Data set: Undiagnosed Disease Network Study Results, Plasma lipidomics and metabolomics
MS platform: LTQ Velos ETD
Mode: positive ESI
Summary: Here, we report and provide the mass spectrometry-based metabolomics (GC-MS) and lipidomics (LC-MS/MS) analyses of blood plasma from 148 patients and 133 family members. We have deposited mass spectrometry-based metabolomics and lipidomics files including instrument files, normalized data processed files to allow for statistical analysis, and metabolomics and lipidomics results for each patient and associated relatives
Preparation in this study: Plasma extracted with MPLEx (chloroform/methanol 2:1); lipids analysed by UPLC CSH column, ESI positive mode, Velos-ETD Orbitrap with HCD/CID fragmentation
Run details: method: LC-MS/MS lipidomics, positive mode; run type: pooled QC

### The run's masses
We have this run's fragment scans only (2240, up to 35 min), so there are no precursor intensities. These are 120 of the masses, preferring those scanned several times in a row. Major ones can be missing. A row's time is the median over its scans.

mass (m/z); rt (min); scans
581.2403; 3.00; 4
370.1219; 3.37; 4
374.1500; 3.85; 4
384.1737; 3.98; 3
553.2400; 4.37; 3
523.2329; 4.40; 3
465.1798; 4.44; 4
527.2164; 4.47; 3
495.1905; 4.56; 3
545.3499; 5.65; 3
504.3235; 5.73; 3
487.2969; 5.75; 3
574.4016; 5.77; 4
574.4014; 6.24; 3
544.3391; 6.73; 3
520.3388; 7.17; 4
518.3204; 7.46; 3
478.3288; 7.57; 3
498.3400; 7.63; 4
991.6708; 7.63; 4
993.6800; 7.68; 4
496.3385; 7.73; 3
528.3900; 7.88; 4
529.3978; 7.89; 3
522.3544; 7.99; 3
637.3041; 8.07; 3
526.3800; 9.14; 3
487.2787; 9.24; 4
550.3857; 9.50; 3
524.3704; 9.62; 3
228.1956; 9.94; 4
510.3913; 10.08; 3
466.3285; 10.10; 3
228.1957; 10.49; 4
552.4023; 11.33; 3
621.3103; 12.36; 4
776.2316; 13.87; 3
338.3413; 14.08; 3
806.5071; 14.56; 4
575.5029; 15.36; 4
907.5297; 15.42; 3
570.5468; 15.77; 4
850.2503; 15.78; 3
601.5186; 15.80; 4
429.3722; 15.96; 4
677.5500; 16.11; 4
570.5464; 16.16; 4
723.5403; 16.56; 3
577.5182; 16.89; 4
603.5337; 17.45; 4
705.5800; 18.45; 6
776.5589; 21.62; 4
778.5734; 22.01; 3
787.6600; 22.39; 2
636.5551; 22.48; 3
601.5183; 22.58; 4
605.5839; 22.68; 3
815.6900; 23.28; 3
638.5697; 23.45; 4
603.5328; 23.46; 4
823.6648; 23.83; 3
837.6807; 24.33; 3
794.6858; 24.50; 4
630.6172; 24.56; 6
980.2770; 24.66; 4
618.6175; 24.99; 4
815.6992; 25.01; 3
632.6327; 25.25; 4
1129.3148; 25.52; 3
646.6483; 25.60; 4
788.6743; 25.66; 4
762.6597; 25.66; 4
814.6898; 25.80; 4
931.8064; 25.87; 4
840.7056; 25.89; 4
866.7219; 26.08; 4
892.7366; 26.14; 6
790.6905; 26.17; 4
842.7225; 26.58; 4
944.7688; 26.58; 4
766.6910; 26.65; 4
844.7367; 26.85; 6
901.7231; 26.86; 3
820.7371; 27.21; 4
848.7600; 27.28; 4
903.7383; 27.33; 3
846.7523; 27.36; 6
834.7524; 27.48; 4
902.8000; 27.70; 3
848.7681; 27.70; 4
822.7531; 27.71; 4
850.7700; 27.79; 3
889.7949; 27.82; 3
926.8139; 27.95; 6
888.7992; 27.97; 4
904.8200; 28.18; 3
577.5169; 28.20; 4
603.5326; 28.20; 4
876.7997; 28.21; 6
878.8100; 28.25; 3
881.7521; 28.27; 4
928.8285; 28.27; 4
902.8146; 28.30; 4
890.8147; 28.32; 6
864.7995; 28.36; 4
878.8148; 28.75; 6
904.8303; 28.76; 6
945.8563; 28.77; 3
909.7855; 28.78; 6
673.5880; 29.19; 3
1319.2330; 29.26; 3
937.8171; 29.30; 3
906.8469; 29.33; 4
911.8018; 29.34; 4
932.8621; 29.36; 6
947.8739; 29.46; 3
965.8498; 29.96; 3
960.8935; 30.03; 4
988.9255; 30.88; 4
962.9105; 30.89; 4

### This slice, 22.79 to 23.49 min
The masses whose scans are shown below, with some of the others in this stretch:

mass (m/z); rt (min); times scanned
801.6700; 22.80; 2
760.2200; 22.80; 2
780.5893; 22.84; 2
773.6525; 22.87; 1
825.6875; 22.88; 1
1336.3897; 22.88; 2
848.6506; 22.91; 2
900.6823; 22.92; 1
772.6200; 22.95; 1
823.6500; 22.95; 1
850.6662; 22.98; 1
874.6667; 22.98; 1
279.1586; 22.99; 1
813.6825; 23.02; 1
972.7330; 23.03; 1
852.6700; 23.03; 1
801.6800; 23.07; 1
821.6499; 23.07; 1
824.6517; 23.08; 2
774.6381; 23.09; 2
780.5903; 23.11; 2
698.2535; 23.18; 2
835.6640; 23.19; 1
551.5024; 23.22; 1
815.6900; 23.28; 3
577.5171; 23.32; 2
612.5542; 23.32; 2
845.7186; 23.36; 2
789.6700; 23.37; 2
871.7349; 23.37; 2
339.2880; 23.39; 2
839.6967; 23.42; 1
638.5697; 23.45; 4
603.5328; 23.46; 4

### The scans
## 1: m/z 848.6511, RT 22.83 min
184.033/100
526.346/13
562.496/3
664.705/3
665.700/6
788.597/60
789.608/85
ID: The ion is C50H91NO7P+. This scan alone may not settle the call.

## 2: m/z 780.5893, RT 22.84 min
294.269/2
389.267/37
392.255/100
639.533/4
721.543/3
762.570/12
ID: Tentatively the lipid PE 40:3 (C45H84NO8P, [M+H-H2O]+).
Fragment ions:
m/z 392.255 C19H39NO5P+
m/z 389.267 C24H37O4+

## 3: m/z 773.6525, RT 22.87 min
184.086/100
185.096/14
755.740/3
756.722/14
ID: C44H90N2O6P+; most likely C44H89N2O6P as [M+H]+. No structure assigned. This scan alone may not settle the call.
Fragment ions:
m/z 185.096 C13H13O+

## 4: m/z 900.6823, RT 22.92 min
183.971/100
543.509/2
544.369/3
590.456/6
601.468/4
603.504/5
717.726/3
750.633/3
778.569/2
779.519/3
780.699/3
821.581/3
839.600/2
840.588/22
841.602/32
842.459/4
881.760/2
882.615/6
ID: Tentative composition C54H95NO7P+. This scan alone may not settle the call. Much of the strong signal is not assigned to this ion.

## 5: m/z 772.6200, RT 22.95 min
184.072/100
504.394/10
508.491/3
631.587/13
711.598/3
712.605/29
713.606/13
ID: Level 3: PC O-36:2 | C44H86NO7P | [M+H]+.
Fragment ions:
m/z 184.072 C5H15NO4P+

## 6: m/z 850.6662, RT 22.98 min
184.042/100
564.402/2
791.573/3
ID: Tentative composition C50H93NO7P+. This scan alone may not settle the call.

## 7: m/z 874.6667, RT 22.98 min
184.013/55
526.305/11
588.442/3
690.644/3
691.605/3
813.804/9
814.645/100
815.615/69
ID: Tentative composition C52H93NO7P+. This scan alone may not settle the call.
Fragment ions:
m/z 815.615 C49H86NO6P+•
m/z 814.645 C50H89NO5P+ loss of C2H4O2
m/z 526.305 C28H47O7P+•

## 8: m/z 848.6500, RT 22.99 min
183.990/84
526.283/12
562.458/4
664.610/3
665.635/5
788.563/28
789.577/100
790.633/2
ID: Tentative composition C50H91NO7P+. This scan alone may not settle the call.

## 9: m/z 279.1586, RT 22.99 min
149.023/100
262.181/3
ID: C16H23O4+; most likely C16H22O4 as [M+H]+. No structure assigned. Class: Benzene and substituted derivatives.
Structure candidates for C16H22O4 [M+H]+, most likely first:
29% Diisobutyl phthalate, CC(C)COC(=O)c1ccccc1C(=O)OCC(C)C
8% Dibutyl phthalate, CCCCOC(=O)c1ccccc1C(=O)OCCCC
7% Octyl hydrogen phthalate, CCCCCCCCOC(=O)c1ccccc1C(=O)O
56% not listed
Fragment ions:
m/z 149.023 C8H5O3+

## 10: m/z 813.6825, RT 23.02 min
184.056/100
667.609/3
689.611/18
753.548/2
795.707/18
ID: Tentative composition C47H94N2O6P+. This scan alone may not settle the call. Much of the strong signal is not assigned to this ion.

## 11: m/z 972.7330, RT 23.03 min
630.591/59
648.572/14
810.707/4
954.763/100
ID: Tentative composition C54H102NO13+. This scan alone may not settle the call. Much of the strong signal is not assigned to this ion.

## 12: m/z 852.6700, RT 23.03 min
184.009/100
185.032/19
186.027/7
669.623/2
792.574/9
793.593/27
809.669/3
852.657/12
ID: Tentative composition C50H93NO7P+. What was isolated is the M+2 isotope of that ion.

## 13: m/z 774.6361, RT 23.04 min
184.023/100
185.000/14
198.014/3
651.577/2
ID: Tentative composition C44H89NO7P+.

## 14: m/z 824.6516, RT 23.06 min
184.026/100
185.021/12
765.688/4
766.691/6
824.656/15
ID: Tentative composition C48H91NO7P+. This scan alone may not settle the call.

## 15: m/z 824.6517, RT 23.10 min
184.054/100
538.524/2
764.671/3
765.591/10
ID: Tentative composition C48H91NO7P+.

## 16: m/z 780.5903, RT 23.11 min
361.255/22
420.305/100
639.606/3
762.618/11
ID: Tentative composition C45H83NO7P+. This scan alone may not settle the call.

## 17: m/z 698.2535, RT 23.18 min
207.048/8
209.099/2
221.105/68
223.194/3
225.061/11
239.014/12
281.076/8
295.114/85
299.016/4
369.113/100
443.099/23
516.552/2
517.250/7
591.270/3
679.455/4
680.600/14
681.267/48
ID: Reads as siloxane background ion. This scan alone may not settle the call.

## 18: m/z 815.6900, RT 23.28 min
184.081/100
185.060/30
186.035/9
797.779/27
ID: Tentative composition C47H94N2O6P+. What was isolated is the M+2 isotope of that ion.

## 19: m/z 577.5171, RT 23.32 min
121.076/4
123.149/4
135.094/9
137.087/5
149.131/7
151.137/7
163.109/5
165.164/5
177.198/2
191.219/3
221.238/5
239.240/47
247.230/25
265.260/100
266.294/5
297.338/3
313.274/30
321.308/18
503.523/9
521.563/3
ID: Tentative composition C37H69O4+.

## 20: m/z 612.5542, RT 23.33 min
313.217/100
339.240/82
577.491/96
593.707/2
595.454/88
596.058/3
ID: The ion is C37H74NO5+. This scan alone may not settle the call. Much of the strong signal is not assigned to this ion.

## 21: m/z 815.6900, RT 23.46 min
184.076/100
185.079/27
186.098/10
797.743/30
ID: Tentatively the lipid SM 42:2;O2 (C47H93N2O6P, [M+H]+). What was isolated is the M+2 isotope of that ion.

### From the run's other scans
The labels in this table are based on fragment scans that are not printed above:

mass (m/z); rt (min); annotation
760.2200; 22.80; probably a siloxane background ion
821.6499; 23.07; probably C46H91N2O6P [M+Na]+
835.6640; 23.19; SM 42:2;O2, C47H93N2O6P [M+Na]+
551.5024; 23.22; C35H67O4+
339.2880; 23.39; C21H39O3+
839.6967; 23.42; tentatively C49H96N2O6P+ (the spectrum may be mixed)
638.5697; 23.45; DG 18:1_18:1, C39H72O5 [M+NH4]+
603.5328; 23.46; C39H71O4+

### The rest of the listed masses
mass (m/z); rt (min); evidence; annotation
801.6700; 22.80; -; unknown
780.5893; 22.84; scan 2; tentatively PE 40:3, C45H84NO8P [M+H-H2O]+
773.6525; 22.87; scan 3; probably C44H89N2O6P [M+H]+
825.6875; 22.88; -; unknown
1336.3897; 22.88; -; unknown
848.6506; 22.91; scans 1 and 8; probably C50H91NO7P+
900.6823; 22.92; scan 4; tentatively C54H95NO7P+ (the spectrum may be mixed)
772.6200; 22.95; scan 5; PC O-36:2, C44H86NO7P [M+H]+
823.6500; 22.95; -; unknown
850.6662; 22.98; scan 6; tentatively C50H93NO7P+
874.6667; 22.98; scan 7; tentatively C52H93NO7P+
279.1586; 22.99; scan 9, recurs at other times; probably C16H22O4 [M+H]+ (perhaps background, or a peak's tail)
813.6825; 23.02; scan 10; tentatively C47H94N2O6P+ (the spectrum may be mixed)
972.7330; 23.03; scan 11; tentatively C54H102NO13+ (the spectrum may be mixed)
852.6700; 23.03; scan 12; perhaps an isotope peak of C50H93NO7P+
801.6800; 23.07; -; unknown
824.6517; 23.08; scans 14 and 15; tentatively C48H91NO7P+
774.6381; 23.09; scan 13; tentatively C44H89NO7P+
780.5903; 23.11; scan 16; tentatively C45H83NO7P+
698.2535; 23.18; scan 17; probably a siloxane background ion
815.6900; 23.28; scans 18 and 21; perhaps an isotope peak of C47H94N2O6P+
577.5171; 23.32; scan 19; tentatively C37H69O4+
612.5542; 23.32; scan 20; probably C37H74NO5+ (the spectrum may be mixed)
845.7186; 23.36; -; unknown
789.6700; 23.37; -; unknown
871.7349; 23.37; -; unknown